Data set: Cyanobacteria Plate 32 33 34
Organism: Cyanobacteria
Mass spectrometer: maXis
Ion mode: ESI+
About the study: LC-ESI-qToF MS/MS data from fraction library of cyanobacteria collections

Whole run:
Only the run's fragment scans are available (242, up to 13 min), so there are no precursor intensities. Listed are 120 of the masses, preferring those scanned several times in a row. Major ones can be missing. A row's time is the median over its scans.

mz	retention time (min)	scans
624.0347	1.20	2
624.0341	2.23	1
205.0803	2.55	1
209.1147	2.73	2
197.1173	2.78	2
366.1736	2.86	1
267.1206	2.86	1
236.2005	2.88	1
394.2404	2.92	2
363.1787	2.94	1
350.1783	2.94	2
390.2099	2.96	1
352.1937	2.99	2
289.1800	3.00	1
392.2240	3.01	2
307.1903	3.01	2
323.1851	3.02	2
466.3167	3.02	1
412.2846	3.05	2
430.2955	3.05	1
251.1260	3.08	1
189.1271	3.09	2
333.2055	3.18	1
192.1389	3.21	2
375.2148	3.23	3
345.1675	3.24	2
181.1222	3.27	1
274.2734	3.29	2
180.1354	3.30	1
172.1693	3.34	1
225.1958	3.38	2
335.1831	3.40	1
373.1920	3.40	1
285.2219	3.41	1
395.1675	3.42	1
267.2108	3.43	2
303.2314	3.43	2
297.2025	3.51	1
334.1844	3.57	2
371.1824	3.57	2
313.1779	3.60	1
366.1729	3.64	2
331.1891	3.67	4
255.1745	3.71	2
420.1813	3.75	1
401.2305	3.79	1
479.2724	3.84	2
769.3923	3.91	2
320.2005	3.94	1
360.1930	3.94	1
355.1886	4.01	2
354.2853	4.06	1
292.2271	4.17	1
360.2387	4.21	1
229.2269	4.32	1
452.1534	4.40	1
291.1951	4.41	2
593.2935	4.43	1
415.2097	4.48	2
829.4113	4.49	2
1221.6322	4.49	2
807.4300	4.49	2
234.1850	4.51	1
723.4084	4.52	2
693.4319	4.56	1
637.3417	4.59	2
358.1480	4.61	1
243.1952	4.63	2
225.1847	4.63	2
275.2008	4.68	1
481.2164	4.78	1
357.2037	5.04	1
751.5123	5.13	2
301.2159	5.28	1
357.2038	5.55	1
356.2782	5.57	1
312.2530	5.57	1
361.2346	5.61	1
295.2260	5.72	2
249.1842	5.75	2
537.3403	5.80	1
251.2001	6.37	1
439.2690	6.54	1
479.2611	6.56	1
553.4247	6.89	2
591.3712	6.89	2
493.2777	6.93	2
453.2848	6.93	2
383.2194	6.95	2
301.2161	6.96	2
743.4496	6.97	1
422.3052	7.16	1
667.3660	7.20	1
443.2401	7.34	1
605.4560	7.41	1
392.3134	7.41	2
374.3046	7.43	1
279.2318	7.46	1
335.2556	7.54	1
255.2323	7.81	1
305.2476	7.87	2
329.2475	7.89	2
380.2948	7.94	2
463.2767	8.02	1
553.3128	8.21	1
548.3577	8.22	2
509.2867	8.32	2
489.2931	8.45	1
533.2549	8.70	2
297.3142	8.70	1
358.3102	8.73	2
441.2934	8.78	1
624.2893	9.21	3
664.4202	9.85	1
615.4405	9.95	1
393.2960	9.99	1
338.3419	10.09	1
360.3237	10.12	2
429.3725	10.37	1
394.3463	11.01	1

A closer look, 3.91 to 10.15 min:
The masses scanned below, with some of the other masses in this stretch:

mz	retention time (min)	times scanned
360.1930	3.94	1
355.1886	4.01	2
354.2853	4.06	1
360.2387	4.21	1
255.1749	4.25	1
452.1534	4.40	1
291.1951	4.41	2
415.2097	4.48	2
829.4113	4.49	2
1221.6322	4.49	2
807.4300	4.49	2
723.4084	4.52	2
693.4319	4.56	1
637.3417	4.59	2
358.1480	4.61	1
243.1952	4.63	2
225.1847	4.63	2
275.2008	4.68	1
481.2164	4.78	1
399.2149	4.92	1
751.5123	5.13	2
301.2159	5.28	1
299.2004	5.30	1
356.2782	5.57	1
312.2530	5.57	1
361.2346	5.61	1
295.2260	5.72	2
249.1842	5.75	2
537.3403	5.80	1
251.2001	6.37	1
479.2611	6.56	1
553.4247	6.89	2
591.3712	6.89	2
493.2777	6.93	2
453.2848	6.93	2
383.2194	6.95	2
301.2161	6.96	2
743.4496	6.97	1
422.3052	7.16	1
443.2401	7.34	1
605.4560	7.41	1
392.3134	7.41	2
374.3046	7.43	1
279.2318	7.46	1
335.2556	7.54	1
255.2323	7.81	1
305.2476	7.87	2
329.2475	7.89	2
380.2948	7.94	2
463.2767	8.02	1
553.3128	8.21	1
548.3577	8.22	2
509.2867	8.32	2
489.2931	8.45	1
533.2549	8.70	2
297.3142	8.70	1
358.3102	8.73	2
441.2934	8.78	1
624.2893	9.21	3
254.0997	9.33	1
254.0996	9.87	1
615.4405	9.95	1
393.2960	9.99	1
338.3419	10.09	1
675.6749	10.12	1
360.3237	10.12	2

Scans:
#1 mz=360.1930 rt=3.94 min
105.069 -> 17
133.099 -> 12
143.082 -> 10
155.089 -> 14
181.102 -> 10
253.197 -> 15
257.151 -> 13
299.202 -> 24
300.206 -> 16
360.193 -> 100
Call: Not annotated.

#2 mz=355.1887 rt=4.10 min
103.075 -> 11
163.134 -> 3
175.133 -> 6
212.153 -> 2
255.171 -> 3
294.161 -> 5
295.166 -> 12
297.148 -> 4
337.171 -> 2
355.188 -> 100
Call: Ion formula probably C20H28NaO4+.
Peak assignments: m/z 103.075 C5H11O2+; m/z 175.133 C9H19O3+; m/z 255.171 C16H24NaO+; m/z 295.166 C18H24NaO2+ loss of C2H4O2; m/z 355.188 C20H28NaO4+ (precursor)

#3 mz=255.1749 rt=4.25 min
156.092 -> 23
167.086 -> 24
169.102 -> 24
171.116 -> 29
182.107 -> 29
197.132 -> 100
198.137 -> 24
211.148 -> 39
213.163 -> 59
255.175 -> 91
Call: Ion formula C18H23O+; adduct and structure open.
Peak assignments: m/z 167.086 C13H11+ loss of C5H12O; m/z 169.102 C13H13+ loss of C5H10O; m/z 171.116 C13H15+ loss of C5H8O; m/z 197.132 C15H17+ loss of C3H6O; m/z 211.148 C16H19+ loss of C2H4O; m/z 213.163 C16H21+ loss of C2H2O; m/z 255.175 C18H23O+ (precursor)

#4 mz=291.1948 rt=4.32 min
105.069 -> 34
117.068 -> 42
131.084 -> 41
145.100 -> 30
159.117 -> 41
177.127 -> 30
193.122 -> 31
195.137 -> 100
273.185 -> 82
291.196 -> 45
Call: Ion formula C18H27O3+; adduct and structure open.
Peak assignments: m/z 105.069 C8H9+; m/z 131.084 C10H11+; m/z 145.100 C11H13+; m/z 159.117 C12H15+; m/z 177.127 C12H17O+; m/z 193.122 C12H17O2+ loss of C6H10O; m/z 195.137 C12H19O2+ loss of C6H8O; m/z 273.185 C18H25O2+ loss of H2O; m/z 291.196 C18H27O3+ (precursor)

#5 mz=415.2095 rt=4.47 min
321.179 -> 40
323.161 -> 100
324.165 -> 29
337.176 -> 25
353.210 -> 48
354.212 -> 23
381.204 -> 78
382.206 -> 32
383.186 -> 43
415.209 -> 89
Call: C22H32NaO6+; most likely C22H32O6 as [M+Na]+. No structure assigned.

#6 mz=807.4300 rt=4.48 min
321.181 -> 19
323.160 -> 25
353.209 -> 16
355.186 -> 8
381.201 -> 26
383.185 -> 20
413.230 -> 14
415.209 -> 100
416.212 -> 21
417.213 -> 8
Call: Appears at about the same time as scan 5, and the two masses fit one molecule, C22H32O6, as [M+Na]+ there and [2M+Na]+ here. That would make the ion C44H64NaO12+.
Peak assignments: m/z 321.181 C20H26NaO2+; m/z 323.160 C19H24NaO3+; m/z 355.186 C20H28NaO4+; m/z 381.201 C22H30NaO4+

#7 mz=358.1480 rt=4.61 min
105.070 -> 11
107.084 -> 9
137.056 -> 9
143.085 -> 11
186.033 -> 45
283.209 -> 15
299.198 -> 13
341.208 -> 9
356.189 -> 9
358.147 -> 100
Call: By mass alone: 143.085 C11H11+, 105.070 C8H9+.

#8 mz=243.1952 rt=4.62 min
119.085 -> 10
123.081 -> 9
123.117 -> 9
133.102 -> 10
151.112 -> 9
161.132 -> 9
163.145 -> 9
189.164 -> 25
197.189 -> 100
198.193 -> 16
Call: C14H27O3+; most likely C14H26O3 as [M+H]+. No structure assigned.
Peak assignments: m/z 119.085 C9H11+; m/z 123.081 C8H11O+; m/z 123.117 C9H15+; m/z 133.102 C10H13+; m/z 161.132 C12H17+; m/z 189.164 C14H21+ loss of 3 H2O; m/z 197.189 C13H25O+ loss of CH2O2
Possible structures for C14H26O3 [M+H]+ (probability): 5-oxotetradecanoic acid, CCCCCCCCCC(=O)CCCC(=O)O: 0.28; 6-Ketomyristic acid, CCCCCCCCC(=O)CCCCC(=O)O: 0.03; not listed: 0.69

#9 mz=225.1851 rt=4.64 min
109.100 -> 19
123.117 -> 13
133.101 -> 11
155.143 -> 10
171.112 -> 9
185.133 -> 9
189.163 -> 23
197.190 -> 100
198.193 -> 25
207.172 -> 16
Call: Elutes with scan 8, and the two masses fit one molecule, C14H26O3, as [M+H]+ there and [M+H-H2O]+ here. So this ion is probably C14H25O2+.
Peak assignments: m/z 123.117 C9H15+; m/z 155.143 C10H19O+ loss of C4H6O; m/z 189.163 C14H21+ loss of 2 H2O; m/z 197.190 C13H25O+ loss of CO

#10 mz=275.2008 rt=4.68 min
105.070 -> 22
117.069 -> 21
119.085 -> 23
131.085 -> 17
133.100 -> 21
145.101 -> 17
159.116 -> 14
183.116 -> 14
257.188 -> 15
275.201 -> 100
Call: Ion formula C18H27O2+; adduct and structure open.
Peak assignments: m/z 105.070 C8H9+; m/z 119.085 C9H11+; m/z 131.085 C10H11+; m/z 133.100 C10H13+; m/z 145.101 C11H13+; m/z 159.116 C12H15+; m/z 275.201 C18H27O2+ (precursor)

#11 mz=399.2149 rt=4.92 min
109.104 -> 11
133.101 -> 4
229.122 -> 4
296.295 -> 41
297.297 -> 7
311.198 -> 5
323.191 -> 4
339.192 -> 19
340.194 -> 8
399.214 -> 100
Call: Ion formula probably C22H32NaO5+.

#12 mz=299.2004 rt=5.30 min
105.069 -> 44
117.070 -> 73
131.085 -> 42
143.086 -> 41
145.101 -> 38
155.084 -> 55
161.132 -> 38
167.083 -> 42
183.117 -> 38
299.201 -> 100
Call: Ion formula C20H27O2+; adduct and structure open.
Peak assignments: m/z 105.069 C8H9+; m/z 117.070 C9H9+; m/z 131.085 C10H11+; m/z 143.086 C11H11+; m/z 145.101 C11H13+; m/z 161.132 C12H17+; m/z 183.117 C14H15+; m/z 299.201 C20H27O2+ (precursor)

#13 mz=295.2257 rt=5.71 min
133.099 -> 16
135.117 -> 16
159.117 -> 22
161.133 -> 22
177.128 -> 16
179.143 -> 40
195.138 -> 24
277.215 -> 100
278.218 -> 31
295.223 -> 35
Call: Ion formula probably C18H31O3+.
Peak assignments: m/z 135.117 C10H15+; m/z 159.117 C12H15+; m/z 161.133 C12H17+; m/z 177.128 C12H17O+; m/z 179.143 C12H19O+; m/z 195.138 C12H19O2+; m/z 277.215 C18H29O2+ loss of H2O; m/z 295.223 C18H31O3+ (precursor)

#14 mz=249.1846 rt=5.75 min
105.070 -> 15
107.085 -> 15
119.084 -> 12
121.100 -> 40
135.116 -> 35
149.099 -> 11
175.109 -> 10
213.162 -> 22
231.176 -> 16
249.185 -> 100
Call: Losses from the precursor: 2 H2O to 213.162. By mass alone: 135.116 C10H15+, 107.085 C8H11+, 105.070 C8H9+.

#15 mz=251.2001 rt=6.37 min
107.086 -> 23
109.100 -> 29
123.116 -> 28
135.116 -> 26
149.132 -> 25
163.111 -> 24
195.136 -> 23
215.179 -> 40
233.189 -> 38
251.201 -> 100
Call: A weak lead: FA 16:3, C16H26O2, [M+H]+.
Peak assignments: m/z 107.086 C8H11+; m/z 109.100 C8H13+; m/z 135.116 C10H15+; m/z 149.132 C11H17+; m/z 163.111 C11H15O+ loss of C5H12O; m/z 215.179 C16H23+ loss of 2 H2O; m/z 233.189 C16H25O+ loss of H2O; m/z 251.201 C16H27O2+ (precursor)

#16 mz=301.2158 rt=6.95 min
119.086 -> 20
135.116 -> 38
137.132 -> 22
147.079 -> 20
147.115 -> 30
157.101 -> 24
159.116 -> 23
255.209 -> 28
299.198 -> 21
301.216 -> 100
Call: Ion formula C20H29O2+; adduct and structure open.
Peak assignments: m/z 119.086 C9H11+; m/z 135.116 C10H15+; m/z 137.132 C10H17+; m/z 157.101 C12H13+; m/z 159.116 C12H15+; m/z 255.209 C19H27+ loss of CH2O2; m/z 301.216 C20H29O2+ (precursor)

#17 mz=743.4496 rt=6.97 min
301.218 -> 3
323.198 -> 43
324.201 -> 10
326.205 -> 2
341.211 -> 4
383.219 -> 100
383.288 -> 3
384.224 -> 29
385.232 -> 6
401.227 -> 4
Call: Ion formula C44H64NaO8+; adduct and structure open.
Peak assignments: m/z 323.198 C20H28NaO2+; m/z 341.211 C22H29O3+; m/z 383.219 C22H32NaO4+; m/z 385.232 C22H34NaO4+

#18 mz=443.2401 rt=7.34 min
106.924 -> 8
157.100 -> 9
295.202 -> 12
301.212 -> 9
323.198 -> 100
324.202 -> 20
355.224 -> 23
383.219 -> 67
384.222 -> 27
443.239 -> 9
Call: C24H36NaO6+; most likely C24H36O6 as [M+Na]+. No structure assigned.
Peak assignments: m/z 295.202 C19H28NaO+; m/z 301.212 C18H30NaO2+; m/z 383.219 C22H32NaO4+ loss of C2H4O2; m/z 443.239 C24H36NaO6+ (precursor)

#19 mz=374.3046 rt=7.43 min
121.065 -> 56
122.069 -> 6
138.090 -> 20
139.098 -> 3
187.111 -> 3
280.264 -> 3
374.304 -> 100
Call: Ion formula C24H40NO2+; adduct and structure open. Likely class: Phenols.
Peak assignments: m/z 121.065 C8H9O+; m/z 187.111 C13H15O+; m/z 280.264 C18H34NO+ loss of C6H6O; m/z 374.304 C24H40NO2+ (precursor)

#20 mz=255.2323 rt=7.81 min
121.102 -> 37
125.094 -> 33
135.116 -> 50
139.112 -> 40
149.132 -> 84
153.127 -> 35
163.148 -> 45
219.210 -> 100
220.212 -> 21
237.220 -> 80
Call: Ion formula C16H31O2+; adduct and structure open.
Peak assignments: m/z 121.102 C9H13+; m/z 135.116 C10H15+; m/z 139.112 C9H15O+; m/z 153.127 C10H17O+; m/z 219.210 C16H27+ loss of 2 H2O; m/z 237.220 C16H29O+ loss of H2O

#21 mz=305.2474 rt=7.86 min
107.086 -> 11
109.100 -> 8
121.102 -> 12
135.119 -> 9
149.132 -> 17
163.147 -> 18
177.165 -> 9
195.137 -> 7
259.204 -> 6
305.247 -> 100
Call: Ion formula C20H33O2+; adduct and structure open.
Peak assignments: m/z 107.086 C8H11+; m/z 109.100 C8H13+; m/z 121.102 C9H13+; m/z 149.132 C11H17+; m/z 163.147 C12H19+; m/z 195.137 C12H19O2+; m/z 305.247 C20H33O2+ (precursor)

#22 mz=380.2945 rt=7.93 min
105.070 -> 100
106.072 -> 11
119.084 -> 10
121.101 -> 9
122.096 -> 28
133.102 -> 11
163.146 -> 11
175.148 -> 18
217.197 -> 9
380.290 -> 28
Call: A weak lead: FA 18:4 amide of phenethylamine, C26H37NO, [M+H]+.
Peak assignments: m/z 105.070 C8H9+; m/z 119.084 C9H11+; m/z 121.101 C9H13+; m/z 122.096 C8H12N+; m/z 133.102 C10H13+; m/z 175.148 C13H19+

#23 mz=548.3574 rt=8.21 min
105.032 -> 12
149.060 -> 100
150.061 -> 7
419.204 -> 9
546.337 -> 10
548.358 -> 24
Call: C31H50NO7+; most likely C31H46O7 as [M+NH4]+. No structure assigned. Likely class: Benzene and substituted derivatives.
Peak assignments: m/z 149.060 C9H9O2+; m/z 419.204 C23H31O7+; m/z 548.358 C31H50NO7+ (precursor)
Possible structures for C31H46O7 [M+NH4]+ (probability): CC(C)(C)CC(C)(C)c1ccc(OCCOCCOCCOCCOCCOC(=O)c2ccccc2)cc1 (in silico): 0.16; CCCCCCCCc1ccc(OCCOCCOCCOCCOCCOC(=O)c2ccccc2)cc1: 0.14; not listed: 0.70

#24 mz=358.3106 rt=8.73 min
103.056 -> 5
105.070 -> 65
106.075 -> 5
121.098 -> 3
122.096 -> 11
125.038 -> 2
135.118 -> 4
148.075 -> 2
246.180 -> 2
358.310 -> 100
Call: C24H40NO+; most likely C24H39NO as [M+H]+. No structure assigned.
Peak assignments: m/z 105.070 C8H9+; m/z 122.096 C8H12N+; m/z 135.118 C10H15+; m/z 358.310 C24H40NO+ (precursor)

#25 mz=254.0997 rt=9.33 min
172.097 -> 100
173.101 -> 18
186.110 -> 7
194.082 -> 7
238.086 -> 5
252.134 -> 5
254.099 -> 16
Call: C10H17NNaO5+; most likely C10H17NO5 as [M+Na]+. No structure assigned. Likely class: Carboxylic acids and derivatives.
Peak assignments: m/z 172.097 C8H14NO3+ loss of C2H3NaO2; m/z 194.082 C10H12NO3+; m/z 254.099 C10H17NNaO5+ (precursor)
Possible structures for C10H17NO5 [M+Na]+ (probability): 2-[acetyl(2-acetyloxyethyl)amino]ethyl acetate, CC(=O)OCCN(CCOC(C)=O)C(C)=O: 0.42; (2-acetamido-3-acetyloxybutyl) acetate, CC(=O)NC(COC(C)=O)C(C)OC(C)=O: 0.04; CC(=O)OCC(COC(C)=O)N(C)C(C)=O (in silico): 0.03; not listed: 0.51

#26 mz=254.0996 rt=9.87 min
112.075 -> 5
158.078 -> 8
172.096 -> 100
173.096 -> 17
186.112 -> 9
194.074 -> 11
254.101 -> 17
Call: C10H17NNaO5+; most likely C10H17NO5 as [M+Na]+. No structure assigned. Likely class: Carboxylic acids and derivatives.
Peak assignments: m/z 112.075 C6H10NO+; m/z 158.078 C5H13NNaO3+ loss of C5H4O2; m/z 172.096 C8H14NO3+ loss of C2H3NaO2; m/z 186.112 C9H16NO3+ loss of CHNaO2; m/z 254.101 C10H17NNaO5+ (precursor)
Possible structures for C10H17NO5 [M+Na]+ (probability): 2-[acetyl(2-acetyloxyethyl)amino]ethyl acetate, CC(=O)OCCN(CCOC(C)=O)C(C)=O: 0.42; (2-acetamido-3-acetyloxybutyl) acetate, CC(=O)NC(COC(C)=O)C(C)OC(C)=O: 0.04; CC(=O)OCC(COC(C)=O)N(C)C(C)=O (in silico): 0.03; not listed: 0.51

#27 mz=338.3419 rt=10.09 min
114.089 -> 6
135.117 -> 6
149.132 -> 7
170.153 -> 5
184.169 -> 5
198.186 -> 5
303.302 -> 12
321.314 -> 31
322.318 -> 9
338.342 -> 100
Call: A weak lead: FA 22:1 amide, C22H43NO, [M+H]+.
Peak assignments: m/z 135.117 C10H15+; m/z 149.132 C11H17+; m/z 170.153 C10H20NO+; m/z 184.169 C11H22NO+; m/z 198.186 C12H24NO+; m/z 303.302 C22H39+ loss of H2O + NH3; m/z 321.314 C22H41O+ loss of NH3; m/z 338.342 C22H44NO+ (precursor)

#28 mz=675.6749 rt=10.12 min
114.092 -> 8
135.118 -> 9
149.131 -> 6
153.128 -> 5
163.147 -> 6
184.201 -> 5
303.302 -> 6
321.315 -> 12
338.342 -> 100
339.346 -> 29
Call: Appears at about the same time as scan 27, and the two masses fit one molecule, C22H43NO, as [M+H]+ there and [2M+H]+ here. So this ion is probably C44H87N2O2+.
Peak assignments: m/z 114.092 C6H12NO+; m/z 153.128 C10H17O+; m/z 163.147 C12H19+; m/z 303.302 C17H39N2O2+; m/z 321.315 C22H41O+; m/z 338.342 C22H44NO+

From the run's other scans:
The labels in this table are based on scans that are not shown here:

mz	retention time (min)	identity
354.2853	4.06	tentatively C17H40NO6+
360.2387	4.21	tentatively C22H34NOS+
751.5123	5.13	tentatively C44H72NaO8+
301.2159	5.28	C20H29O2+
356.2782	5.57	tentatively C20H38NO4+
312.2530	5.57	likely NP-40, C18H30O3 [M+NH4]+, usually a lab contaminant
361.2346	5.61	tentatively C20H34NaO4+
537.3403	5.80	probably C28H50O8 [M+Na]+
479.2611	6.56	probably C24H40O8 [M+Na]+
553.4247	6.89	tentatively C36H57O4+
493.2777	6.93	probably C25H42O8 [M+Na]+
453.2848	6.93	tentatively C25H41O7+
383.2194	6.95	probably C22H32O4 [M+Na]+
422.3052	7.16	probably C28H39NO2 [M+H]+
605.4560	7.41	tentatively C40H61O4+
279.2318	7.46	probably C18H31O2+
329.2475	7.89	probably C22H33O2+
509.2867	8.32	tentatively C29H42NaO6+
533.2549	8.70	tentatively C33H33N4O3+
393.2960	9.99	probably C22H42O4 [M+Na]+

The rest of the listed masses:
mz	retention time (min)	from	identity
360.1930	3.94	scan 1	unassigned
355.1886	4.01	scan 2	tentatively C20H28NaO4+
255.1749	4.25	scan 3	C18H23O+
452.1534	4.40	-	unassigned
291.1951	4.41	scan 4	C18H27O3+
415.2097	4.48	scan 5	probably C22H32O6 [M+Na]+
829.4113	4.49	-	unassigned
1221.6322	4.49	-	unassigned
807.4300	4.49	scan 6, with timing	probably [2M+Na]+ of the molecule that gives 415.2097 (C22H32O6)
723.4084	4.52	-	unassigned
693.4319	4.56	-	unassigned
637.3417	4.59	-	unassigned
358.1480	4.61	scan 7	unassigned
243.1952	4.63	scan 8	probably C14H26O3 [M+H]+
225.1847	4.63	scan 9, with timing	probably [M+H-H2O]+ of the molecule that gives 243.1952 (C14H26O3)
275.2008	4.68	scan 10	C18H27O2+
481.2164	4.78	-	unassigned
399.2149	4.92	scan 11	tentatively C22H32NaO5+
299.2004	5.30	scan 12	C20H27O2+
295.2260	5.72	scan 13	tentatively C18H31O3+
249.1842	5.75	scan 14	unassigned
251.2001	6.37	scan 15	tentatively FA 16:3, C16H26O2 [M+H]+
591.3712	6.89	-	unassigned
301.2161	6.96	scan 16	C20H29O2+
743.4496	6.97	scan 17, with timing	probably [2M+Na]+ of the molecule that gives 383.2194 (C22H32O4)
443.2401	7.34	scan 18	probably C24H36O6 [M+Na]+
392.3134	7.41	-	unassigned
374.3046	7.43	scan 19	C24H40NO2+
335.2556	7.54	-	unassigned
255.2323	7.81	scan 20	C16H31O2+
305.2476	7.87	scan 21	C20H33O2+
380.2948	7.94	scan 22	tentatively FA 18:4 amide of phenethylamine, C26H37NO [M+H]+
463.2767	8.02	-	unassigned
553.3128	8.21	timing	probably [M+Na]+ of the molecule that gives 548.3577 (C31H46O7)
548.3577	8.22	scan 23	probably C31H46O7 [M+NH4]+
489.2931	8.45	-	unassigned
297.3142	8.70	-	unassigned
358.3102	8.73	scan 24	probably C24H39NO [M+H]+
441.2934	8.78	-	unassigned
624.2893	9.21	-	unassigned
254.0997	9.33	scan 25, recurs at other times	probably C10H17NO5 [M+Na]+ (perhaps background, or a peak's tail)
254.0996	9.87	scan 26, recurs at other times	probably C10H17NO5 [M+Na]+ (perhaps background, or a peak's tail)
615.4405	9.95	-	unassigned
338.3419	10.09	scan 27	tentatively FA 22:1 amide, C22H43NO [M+H]+, usually a lab contaminant
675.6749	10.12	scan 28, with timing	probably [2M+H]+ of the molecule that gives 338.3419 (tentatively FA 22:1 amide), usually a lab contaminant
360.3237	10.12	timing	probably [M+Na]+ of the molecule that gives 338.3419 (tentatively FA 22:1 amide), usually a lab contaminant

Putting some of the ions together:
- At 4.48 min, 2 masses probably come from one molecule, C22H32O6: 415.2097 [M+Na]+ and 807.4300 [2M+Na]+.
- At 4.63 min, 2 masses probably come from one molecule, C14H26O3: 243.1952 [M+H]+ and 225.1847 [M+H-H2O]+.
- At 6.95 min, 2 masses probably come from one molecule, C22H32O4: 383.2194 [M+Na]+ and 743.4496 [2M+Na]+.
- At 8.22 min, 2 masses probably come from one molecule, C31H46O7: 548.3577 [M+NH4]+ and 553.3128 [M+Na]+.
- At 10.09 min, 3 masses probably come from one molecule, tentatively FA 22:1 amide (C22H43NO), usually a lab contaminant: 338.3419 [M+H]+, 360.3237 [M+Na]+ and 675.6749 [2M+H]+.